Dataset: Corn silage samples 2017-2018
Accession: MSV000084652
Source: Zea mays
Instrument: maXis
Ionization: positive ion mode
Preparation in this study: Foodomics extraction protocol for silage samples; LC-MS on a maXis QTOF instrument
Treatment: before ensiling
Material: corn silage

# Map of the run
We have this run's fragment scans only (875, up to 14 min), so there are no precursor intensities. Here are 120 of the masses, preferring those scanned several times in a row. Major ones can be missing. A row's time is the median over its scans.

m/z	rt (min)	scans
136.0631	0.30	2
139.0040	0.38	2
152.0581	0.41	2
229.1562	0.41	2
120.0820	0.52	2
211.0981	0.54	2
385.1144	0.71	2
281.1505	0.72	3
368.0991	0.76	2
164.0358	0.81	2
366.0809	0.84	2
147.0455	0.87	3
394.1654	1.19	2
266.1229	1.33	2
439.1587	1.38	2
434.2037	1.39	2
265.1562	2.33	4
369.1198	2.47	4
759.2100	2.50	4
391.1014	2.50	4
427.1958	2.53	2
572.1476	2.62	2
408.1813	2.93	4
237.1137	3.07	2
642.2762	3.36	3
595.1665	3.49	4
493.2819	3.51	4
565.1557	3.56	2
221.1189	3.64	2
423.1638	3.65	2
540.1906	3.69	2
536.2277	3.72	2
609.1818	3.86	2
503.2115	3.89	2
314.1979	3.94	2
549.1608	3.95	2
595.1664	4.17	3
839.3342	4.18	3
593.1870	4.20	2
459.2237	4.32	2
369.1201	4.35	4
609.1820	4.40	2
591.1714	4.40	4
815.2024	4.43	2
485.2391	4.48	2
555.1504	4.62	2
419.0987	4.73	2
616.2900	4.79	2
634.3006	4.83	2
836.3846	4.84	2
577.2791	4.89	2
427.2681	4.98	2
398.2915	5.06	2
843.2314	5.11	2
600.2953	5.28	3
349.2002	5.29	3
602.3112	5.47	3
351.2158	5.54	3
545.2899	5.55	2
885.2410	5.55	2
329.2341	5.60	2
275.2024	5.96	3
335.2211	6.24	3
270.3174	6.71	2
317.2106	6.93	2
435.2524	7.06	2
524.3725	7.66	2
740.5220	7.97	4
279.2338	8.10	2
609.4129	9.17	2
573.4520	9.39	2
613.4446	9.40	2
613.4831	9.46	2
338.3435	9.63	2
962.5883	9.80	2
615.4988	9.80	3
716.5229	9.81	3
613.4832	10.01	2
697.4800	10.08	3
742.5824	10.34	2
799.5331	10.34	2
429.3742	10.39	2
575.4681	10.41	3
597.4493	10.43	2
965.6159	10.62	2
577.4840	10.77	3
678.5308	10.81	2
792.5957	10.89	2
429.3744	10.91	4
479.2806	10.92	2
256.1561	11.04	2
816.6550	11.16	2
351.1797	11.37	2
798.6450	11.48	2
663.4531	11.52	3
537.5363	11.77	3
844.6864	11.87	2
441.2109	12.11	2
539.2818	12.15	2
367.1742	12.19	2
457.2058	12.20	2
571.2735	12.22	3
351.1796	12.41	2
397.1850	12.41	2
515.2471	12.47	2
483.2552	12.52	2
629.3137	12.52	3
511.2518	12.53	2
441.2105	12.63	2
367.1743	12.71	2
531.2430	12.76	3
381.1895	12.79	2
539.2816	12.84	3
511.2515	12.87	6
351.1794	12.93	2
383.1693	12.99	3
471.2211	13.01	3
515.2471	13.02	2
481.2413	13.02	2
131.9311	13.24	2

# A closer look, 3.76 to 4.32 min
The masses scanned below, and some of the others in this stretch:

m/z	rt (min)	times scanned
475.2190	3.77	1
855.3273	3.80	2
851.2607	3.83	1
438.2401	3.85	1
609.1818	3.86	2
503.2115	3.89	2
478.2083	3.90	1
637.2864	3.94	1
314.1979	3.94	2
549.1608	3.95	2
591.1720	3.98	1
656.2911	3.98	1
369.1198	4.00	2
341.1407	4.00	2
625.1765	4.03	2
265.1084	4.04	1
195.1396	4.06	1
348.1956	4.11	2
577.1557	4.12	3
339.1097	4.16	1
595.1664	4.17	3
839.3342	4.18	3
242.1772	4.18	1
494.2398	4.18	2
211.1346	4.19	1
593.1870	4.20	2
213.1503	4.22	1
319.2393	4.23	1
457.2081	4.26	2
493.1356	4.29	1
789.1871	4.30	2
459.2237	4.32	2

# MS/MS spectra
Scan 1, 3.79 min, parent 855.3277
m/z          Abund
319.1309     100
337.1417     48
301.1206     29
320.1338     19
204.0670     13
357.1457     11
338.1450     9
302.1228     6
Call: Ion C41H51N4O16+, likely [M+H]+ of C41H50N4O16; structure open.
Peaks: 204.0670 C11H10NO3+; 301.1206 C16H17N2O4+

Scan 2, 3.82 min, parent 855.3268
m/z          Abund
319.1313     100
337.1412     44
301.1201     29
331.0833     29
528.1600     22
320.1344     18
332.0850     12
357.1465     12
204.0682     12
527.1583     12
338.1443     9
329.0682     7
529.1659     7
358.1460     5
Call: Ion C41H51N4O16+, likely [M+H]+ of C41H50N4O16; structure open. A better scan would help confirm this.
Peaks: 204.0682 C11H10NO3+; 319.1313 C16H19N2O5+

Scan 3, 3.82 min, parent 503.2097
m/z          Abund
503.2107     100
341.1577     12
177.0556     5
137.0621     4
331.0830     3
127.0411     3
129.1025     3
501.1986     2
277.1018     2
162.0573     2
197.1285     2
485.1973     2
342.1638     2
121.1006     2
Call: Mass differences fit C6H10O5 to 341.1577.

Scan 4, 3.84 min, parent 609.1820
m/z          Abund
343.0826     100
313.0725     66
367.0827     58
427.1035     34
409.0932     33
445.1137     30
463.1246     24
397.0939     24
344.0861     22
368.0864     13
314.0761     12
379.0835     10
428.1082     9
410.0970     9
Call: [M+H]+ of C28H32O15; a weak lead is COc1cc(-c2cc(=O)c3c(O)c(C4OC(CO)C(O)C(O)C4OC4OC(C)C(O)C(O)C4O)c(O)cc3o2)ccc1O or something close to it. Class: Flavonoids.
Ranked candidates for C28H32O15 [M+H]+: COc1cc(-c2cc(=O)c3c(O)c(C4OC(CO)C(O)C(O)C4OC4OC(C)C(O)C(O)C4O)c(O)cc3o2)ccc1O (0.08); COc1ccc(-c2cc(=O)c3c(O)c(C4OC(CO)C(O)C(O)C4OC4OC(C)C(O)C(O)C4O)c(O)cc3o2)cc1O (in silico) (0.05); COc1cc2oc(-c3ccc(O)c(O)c3)cc(=O)c2c(O)c1C1OC(CO)C(O)C(O)C1OC1OC(C)C(O)C(O)C1O (0.03); something else (0.84)
Peaks: 313.0725 C17H13O6+; 343.0826 C18H15O7+; 367.0827 C20H15O7+; 397.0939 C21H17O8+; 427.1035 C22H19O9+; 445.1137 C22H21O10+; 463.1246 C22H23O11+

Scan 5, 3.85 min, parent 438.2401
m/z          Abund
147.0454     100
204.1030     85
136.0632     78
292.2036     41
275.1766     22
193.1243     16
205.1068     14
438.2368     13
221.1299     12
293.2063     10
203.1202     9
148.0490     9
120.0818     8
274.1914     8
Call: Tentatively Dicoumaroyl Spermidine, O=C(C=Cc1ccc(O)cc1)NCCCCNCCCNC(=O)C=Cc1ccc(O)cc1 (C25H31N3O4, [M+H]+). Class: Benzene and substituted derivatives.
Ranked candidates for C25H31N3O4 [M+H]+: Dicoumaroyl Spermidine, O=C(C=Cc1ccc(O)cc1)NCCCCNCCCNC(=O)C=Cc1ccc(O)cc1 (0.69); O=C1CC(c2ccc(O)cc2)NCCCN(C(=O)C=Cc2ccc(O)cc2)CCCCN1 (0.07); something else (0.24)
Peaks: 120.0818 C8H10N+; 136.0632 C4H10NO4+; 147.0454 C9H7O2+; 193.1243 C12H17O2+; 203.1202 C12H15N2O+; 204.1030 C12H14NO2+; 221.1299 C12H17N2O2+; 275.1766 C16H23N2O2+; 292.2036 C16H26N3O2+

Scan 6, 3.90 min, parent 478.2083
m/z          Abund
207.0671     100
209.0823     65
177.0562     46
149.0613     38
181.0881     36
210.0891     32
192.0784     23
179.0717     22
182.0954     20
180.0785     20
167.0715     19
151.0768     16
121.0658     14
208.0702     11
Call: Tentative composition C24H32NO9+.
Ranked candidates for C24H28O9 [M+NH4]+: COc1cc(C(=O)C(C)Oc2c(OC)cc(C=CCO)cc2OC)cc(OC)c1OC(C)=O (in silico) (0.06); COc1cc(C(OC(C)=O)C(C)Oc2c(OC)cc(C=CC=O)cc2OC)cc(OC)c1O (in silico) (0.04); something else (0.90)
Peaks: 121.0658 C8H9O+; 149.0613 C9H9O2+; 151.0768 C9H11O2+; 167.0715 C9H11O3+; 177.0562 C10H9O3+; 179.0717 C10H11O3+; 181.0881 C10H13O3+; 207.0671 C11H11O4+; 209.0823 C11H13O4+

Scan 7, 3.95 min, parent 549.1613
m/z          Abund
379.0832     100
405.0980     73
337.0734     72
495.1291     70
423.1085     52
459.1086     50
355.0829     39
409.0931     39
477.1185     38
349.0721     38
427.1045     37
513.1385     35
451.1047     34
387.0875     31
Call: Ion C26H29O13+, likely [M+H]+ of C26H28O13; structure open. Class: Flavonoids.
Ranked candidates for C26H28O13 [M+H]+: CC1OC(c2c(O)c(C3OCC(O)C(O)C3O)c3oc(-c4ccc(O)cc4)cc(=O)c3c2O)C(O)C(O)C1O (in silico) (0.08); CC1OC(c2c(O)c(C3OCC(O)C(O)C3O)c(O)c3c(=O)cc(-c4ccc(O)cc4)oc23)C(O)C(O)C1O (in silico) (0.04); something else (0.88)
Peaks: 337.0734 C19H13O6+; 355.0829 C19H15O7+; 387.0875 C23H15O6+; 405.0980 C23H17O7+; 423.1085 C23H19O8+; 427.1045 C22H19O9+; 451.1047 C24H19O9+; 459.1086 C26H19O8+

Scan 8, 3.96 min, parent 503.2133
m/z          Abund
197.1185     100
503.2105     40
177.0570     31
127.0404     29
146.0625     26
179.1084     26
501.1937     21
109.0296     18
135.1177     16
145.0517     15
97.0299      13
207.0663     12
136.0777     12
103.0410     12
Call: Mass differences fit C12H20O10 to 179.1084.

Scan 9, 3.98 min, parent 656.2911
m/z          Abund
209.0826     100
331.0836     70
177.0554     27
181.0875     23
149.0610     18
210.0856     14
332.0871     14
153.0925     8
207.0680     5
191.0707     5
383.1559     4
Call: The ion is C31H46NO14+.
Peaks: 149.0610 C9H9O2+; 153.0925 C9H13O2+; 177.0554 C10H9O3+; 181.0875 C10H13O3+; 191.0707 C11H11O3+; 207.0680 C11H11O4+; 209.0826 C11H13O4+; 331.0836 C17H15O7+; 383.1559 C15H27O11+

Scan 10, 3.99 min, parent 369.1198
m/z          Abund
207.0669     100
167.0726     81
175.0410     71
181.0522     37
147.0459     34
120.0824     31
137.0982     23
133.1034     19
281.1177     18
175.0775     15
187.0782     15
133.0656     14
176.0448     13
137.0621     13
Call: Mass differences fit C6H10O5 to 207.0669. Fragments with one fitting formula: 133.1034 C10H13+, 120.0824 C8H10N+.

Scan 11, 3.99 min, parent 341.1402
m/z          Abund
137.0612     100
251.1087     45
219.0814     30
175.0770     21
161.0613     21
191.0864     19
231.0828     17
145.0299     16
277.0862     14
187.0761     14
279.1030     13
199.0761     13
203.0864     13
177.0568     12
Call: The ion is C20H21O5+.
Ranked candidates for C20H22O6 [M+H-H2O]+: Dehydrodiconiferyl alcohol, COc1cc(C2Oc3c(OC)cc(C=CCO)cc3C2CO)ccc1O (0.09); COc1cc(C2Oc3cc(C=CCO)cc(OC)c3C2CO)ccc1O (0.03); something else (0.88)
Peaks: 137.0612 C8H9O2+; 145.0299 C9H5O2+; 161.0613 C10H9O2+; 175.0770 C11H11O2+; 177.0568 C10H9O3+; 187.0761 C12H11O2+; 191.0864 C15H11+; 199.0761 C13H11O2+; 203.0864 C16H11+; 219.0814 C16H11O+; 231.0828 C17H11O+; 251.1087 C17H15O2+ (loss of C3H6O3); 279.1030 C18H15O3+ (loss of C2H6O2)

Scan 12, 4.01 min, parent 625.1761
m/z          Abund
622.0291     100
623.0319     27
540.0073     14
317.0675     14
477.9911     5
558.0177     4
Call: The ion is C28H33O16+. Much of the strong signal is not assigned to this ion.

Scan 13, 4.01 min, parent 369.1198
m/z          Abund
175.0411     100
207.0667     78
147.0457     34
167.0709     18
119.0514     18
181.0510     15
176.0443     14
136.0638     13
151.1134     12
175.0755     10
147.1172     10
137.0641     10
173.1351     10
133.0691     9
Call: Ion C17H21O9+, likely [M+H]+ of C17H20O9; structure open.
Ranked candidates for C17H22O10 [M+H-H2O]+: Sinapoylhexoside, COc1cc(C=CC(=O)OC2OC(CO)C(O)C(O)C2O)cc(OC)c1O (0.10); sinapoyl glucose, COc1cc(C=CC(=O)C(=O)C(O)C(O)C(O)C(O)CO)cc(OC)c1O (0.07); something else (0.83)
Peaks: 119.0514 C8H7O+; 147.0457 C9H7O2+; 147.1172 C11H15+; 151.1134 C10H15O+; 167.0709 C9H11O3+; 173.1351 C13H17+; 175.0411 C10H7O3+; 181.0510 C9H9O4+; 207.0667 C11H11O4+

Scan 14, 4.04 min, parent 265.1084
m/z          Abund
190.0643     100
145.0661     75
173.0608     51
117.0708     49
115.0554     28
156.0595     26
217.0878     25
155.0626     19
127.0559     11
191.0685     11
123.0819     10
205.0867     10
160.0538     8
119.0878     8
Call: The ion is C14H17O5+.
Peaks: 115.0554 C9H7+; 117.0708 C9H9+; 119.0878 C9H11+; 123.0819 C8H11O+; 127.0559 C10H7+; 145.0661 C10H9O+; 173.0608 C11H9O2+ (loss of C3H8O3); 205.0867 C12H13O3+ (loss of C2H4O2); 217.0878 C13H13O3+ (loss of CH4O2)

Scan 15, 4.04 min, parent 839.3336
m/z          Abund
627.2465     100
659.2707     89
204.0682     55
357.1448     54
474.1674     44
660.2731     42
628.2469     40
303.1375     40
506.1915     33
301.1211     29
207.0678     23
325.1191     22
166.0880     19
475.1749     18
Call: [M+H]+ of C41H50N4O15; a weak lead is Ep-PxB-2, COC(=O)C1C(=O)c2c([nH]c(Cc3[nH]c(C=O)c(C)c3CCOC3OC(CO)C(O)C(O)C3O)c2C)C1c1[nH]c(C=C2NC(=O)C(C(O)CO)=C2C)c(C)c1CCC(=O)O or something close to it. Class: Tetrapyrroles and derivatives.
Peaks: 166.0880 C9H12NO2+; 204.0682 C11H10NO3+; 301.1211 C16H17N2O4+; 303.1375 C16H19N2O4+

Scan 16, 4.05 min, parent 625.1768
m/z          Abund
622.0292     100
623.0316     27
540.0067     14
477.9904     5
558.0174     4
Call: The ion is C28H33O16+. Much of the strong signal is not assigned to this ion.

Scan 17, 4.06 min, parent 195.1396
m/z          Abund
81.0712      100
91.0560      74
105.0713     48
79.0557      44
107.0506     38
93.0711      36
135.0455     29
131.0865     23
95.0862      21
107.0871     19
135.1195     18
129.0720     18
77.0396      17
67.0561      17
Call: The ion is C12H19O2+.
Peaks: 67.0561 C5H7+; 77.0396 C6H5+; 79.0557 C6H7+; 81.0712 C6H9+; 91.0560 C7H7+; 93.0711 C7H9+; 95.0862 C7H11+; 105.0713 C8H9+ (loss of C4H10O2); 107.0506 C7H7O+ (loss of C5H12O); 107.0871 C8H11+ (loss of C4H8O2); 129.0720 C10H9+; 131.0865 C10H11+; 135.1195 C10H15+ (loss of C2H4O2)

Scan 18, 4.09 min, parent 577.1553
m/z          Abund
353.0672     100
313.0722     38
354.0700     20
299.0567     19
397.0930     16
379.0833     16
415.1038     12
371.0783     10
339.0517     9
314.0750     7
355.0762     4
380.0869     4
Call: The ion is C27H29O14+. Class: Flavonoids.
Peaks: 299.0567 C16H11O6+; 313.0722 C17H13O6+; 339.0517 C18H11O7+; 353.0672 C19H13O7+; 371.0783 C19H15O8+; 379.0833 C21H15O7+; 397.0930 C21H17O8+; 415.1038 C21H19O9+

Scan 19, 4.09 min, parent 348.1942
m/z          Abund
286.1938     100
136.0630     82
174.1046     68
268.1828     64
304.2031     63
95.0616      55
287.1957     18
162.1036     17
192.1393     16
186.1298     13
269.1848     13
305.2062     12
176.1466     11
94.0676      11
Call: Ranked ion formulas (unconfirmed): C18H26N3O4+ 0.79. If right, neutral C18H25N3O4, [M+H]+. Assuming C18H26N3O4+: fragment formulas: 304.2031 C17H26N3O2+, 286.1938 C17H24N3O+, 268.1828 C17H22N3+, 192.1393 C12H18NO+, 186.1298 C13H16N+, 176.1466 C12H18N+, 174.1046 C10H12N3+, 162.1036 C9H12N3+, 136.0630 C4H10NO4+, 95.0616 C5H7N2+.

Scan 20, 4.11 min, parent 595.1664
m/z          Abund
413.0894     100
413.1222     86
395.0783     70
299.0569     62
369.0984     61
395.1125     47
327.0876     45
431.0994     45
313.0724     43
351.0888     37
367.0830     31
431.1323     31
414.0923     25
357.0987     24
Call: Tentative composition C27H31O15+.
Peaks: 299.0569 C16H11O6+; 313.0724 C17H13O6+; 327.0876 C18H15O6+; 351.0888 C20H15O6+; 357.0987 C19H17O7+; 367.0830 C20H15O7+; 369.0984 C20H17O7+; 413.0894 C21H17O9+; 431.0994 C21H19O10+

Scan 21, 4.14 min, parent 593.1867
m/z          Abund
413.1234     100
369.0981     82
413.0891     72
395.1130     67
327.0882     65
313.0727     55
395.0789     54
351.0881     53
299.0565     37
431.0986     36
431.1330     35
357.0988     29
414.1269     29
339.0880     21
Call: Ion C28H33O14+, likely [M+H]+ of C28H32O14; structure open. Class: Flavonoids.
Ranked candidates for C28H32O14 [M+H]+: COc1cc(-c2cc(=O)c3c(O)c(C4CC(O)C(O)C(C)O4)c(OC4OC(CO)C(O)C(O)C4O)cc3o2)ccc1O (0.18); Torosaflavone B 3'-O-glucopyranoside, COc1ccc(-c2cc(=O)c3c(O)c(C4CC(O)C(O)C(C)O4)c(O)cc3o2)cc1OC1OC(CO)C(O)C(O)C1O (0.05); something else (0.77)
Peaks: 299.0565 C16H11O6+; 313.0727 C17H13O6+; 327.0882 C18H15O6+; 339.0880 C19H15O6+; 351.0881 C20H15O6+; 357.0988 C19H17O7+; 369.0981 C20H17O7+; 413.0891 C21H17O9+; 431.0986 C21H19O10+

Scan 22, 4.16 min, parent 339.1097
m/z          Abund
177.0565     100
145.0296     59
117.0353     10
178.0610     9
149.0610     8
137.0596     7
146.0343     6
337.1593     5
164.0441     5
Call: The ion is C16H19O8+.
Peaks: 117.0353 C8H5O+; 145.0296 C9H5O2+; 149.0610 C9H9O2+; 177.0565 C10H9O3+

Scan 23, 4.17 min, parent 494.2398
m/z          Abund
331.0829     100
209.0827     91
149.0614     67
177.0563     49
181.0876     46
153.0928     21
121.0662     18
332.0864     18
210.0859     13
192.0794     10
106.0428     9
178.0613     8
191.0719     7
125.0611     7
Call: Ion C25H36NO9+, likely [M+NH4]+ of C25H32O9; structure open.
Ranked candidates for C25H32O9 [M+NH4]+: COc1cc(C(OC(C)=O)C(C)Oc2c(OC)cc(C=CCO)cc2OC)cc(OC)c1OC (0.12); something else (0.88)
Peaks: 121.0662 C8H9O+; 125.0611 C7H9O2+; 149.0614 C9H9O2+; 153.0928 C9H13O2+; 177.0563 C10H9O3+; 181.0876 C10H13O3+; 191.0719 C11H11O3+; 209.0827 C11H13O4+

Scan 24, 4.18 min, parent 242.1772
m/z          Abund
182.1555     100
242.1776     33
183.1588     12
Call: Ion C13H24NO3+, likely [M+H]+ of C13H23NO3; structure open.
Peaks: 182.1555 C11H20NO+ (loss of C2H4O2); 242.1776 C13H24NO3+ (precursor)

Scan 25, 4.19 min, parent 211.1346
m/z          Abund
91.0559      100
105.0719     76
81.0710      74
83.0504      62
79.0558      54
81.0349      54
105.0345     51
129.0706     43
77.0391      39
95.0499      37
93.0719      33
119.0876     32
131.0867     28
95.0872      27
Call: The ion is C12H19O3+.
Peaks: 77.0391 C6H5+; 79.0558 C6H7+; 81.0349 C5H5O+; 81.0710 C6H9+; 83.0504 C5H7O+; 91.0559 C7H7+; 93.0719 C7H9+; 95.0499 C6H7O+; 95.0872 C7H11+; 105.0345 C7H5O+; 105.0719 C8H9+; 119.0876 C9H11+ (loss of C3H8O3); 129.0706 C10H9+; 131.0867 C10H11+

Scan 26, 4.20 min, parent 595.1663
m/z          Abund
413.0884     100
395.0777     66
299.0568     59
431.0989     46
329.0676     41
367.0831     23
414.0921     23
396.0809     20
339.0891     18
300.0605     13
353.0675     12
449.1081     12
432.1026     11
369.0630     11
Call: The ion is C27H31O15+.
Peaks: 299.0568 C16H11O6+; 329.0676 C17H13O7+; 339.0891 C19H15O6+; 353.0675 C19H13O7+; 367.0831 C20H15O7+; 369.0630 C19H13O8+; 413.0884 C21H17O9+; 431.0989 C21H19O10+

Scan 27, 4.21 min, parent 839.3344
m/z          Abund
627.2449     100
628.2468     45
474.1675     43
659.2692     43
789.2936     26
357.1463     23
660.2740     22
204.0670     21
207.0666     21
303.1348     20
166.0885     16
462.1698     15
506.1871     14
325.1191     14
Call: Mass differences fit C6H12O6 to 659.2692. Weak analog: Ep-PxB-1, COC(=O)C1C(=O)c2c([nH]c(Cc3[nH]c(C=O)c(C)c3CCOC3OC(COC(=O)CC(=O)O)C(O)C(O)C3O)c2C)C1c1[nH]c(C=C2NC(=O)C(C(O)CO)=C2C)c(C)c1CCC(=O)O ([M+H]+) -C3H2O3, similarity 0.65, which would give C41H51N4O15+.

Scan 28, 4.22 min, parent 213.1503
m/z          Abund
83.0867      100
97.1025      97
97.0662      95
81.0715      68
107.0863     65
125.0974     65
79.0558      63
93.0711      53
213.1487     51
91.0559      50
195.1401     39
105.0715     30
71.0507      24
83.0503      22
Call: The ion is C12H21O3+.
Peaks: 71.0507 C4H7O+; 79.0558 C6H7+; 81.0715 C6H9+; 83.0503 C5H7O+; 83.0867 C6H11+; 91.0559 C7H7+; 93.0711 C7H9+; 97.0662 C6H9O+; 97.1025 C7H13+; 105.0715 C8H9+; 107.0863 C8H11+; 125.0974 C8H13O+ (loss of C4H8O2); 195.1401 C12H19O2+ (loss of H2O); 213.1487 C12H21O3+ (precursor)

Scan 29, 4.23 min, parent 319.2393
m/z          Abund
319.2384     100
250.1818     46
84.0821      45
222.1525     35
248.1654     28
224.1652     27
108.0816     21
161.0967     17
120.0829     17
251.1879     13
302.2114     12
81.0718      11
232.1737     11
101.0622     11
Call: Level 4: C19H30N2O2 | [M+H]+.
Peaks: 81.0718 C6H9+; 84.0821 C5H10N+; 101.0622 C5H9O2+; 108.0816 C7H10N+; 120.0829 C8H10N+; 161.0967 C11H13O+; 222.1525 C13H20NO2+ (loss of C6H11N); 224.1652 C13H22NO2+ (loss of C6H9N); 232.1737 C15H22NO+ (loss of C4H9NO); 248.1654 C15H22NO2+ (loss of C4H9N); 250.1818 C15H24NO2+ (loss of C4H7N); 319.2384 C19H31N2O2+ (precursor)

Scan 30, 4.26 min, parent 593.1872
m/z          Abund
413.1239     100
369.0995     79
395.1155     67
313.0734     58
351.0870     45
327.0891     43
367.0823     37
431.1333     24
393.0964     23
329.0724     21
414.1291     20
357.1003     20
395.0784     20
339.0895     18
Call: Mass differences fit C6H10O5 to 431.1333, C6H12O6 to 413.1239.

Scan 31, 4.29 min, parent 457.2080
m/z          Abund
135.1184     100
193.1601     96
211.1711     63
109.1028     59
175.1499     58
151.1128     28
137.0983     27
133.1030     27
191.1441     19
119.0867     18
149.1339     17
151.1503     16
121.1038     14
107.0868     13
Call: The ion is C22H33O10+.
Peaks: 107.0868 C8H11+; 109.1028 C8H13+; 119.0867 C9H11+; 121.1038 C9H13+; 133.1030 C10H13+; 135.1184 C10H15+; 137.0983 C9H13O+; 149.1339 C11H17+; 151.1128 C10H15O+; 151.1503 C11H19+; 175.1499 C13H19+; 191.1441 C13H19O+; 193.1601 C13H21O+; 211.1711 C13H23O2+

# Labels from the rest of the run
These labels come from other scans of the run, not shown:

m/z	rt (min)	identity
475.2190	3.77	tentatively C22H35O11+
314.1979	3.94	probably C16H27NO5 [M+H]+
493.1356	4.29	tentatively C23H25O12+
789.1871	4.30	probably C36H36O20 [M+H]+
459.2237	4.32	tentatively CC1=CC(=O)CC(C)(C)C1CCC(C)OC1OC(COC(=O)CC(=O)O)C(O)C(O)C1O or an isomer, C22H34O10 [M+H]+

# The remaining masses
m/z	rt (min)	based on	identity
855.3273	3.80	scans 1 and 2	probably C41H50N4O16 [M+H]+
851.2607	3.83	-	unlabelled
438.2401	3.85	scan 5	tentatively Dicoumaroyl Spermidine, C25H31N3O4 [M+H]+
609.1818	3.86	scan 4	tentatively COc1cc(-c2cc(=O)c3c(O)c(C4OC(CO)C(O)C(O)C4OC4OC(C)C(O)C(O)C4O)c(O)cc3o2)ccc1O or an isomer, C28H32O15 [M+H]+
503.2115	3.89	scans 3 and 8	unlabelled
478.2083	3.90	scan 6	tentatively C24H32NO9+
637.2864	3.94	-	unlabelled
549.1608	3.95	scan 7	probably C26H28O13 [M+H]+
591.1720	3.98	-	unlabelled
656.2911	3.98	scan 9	C31H46NO14+
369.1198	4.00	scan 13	probably C17H20O9 [M+H]+
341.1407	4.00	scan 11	C20H21O5+
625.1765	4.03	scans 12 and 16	probably C28H33O16+ (the spectrum may be mixed)
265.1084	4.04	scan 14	C14H17O5+
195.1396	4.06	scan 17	C12H19O2+
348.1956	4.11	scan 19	unlabelled
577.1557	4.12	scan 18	C27H29O14+
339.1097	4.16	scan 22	C16H19O8+
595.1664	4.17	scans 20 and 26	tentatively C27H31O15+
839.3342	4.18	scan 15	tentatively Ep-PxB-2 or an isomer, C41H50N4O15 [M+H]+
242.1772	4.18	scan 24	probably C13H23NO3 [M+H]+
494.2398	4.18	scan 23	probably C25H32O9 [M+NH4]+
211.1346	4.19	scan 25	C12H19O3+
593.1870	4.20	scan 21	probably C28H32O14 [M+H]+
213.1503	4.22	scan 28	C12H21O3+
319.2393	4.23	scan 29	probably C19H30N2O2 [M+H]+
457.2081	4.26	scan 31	C22H33O10+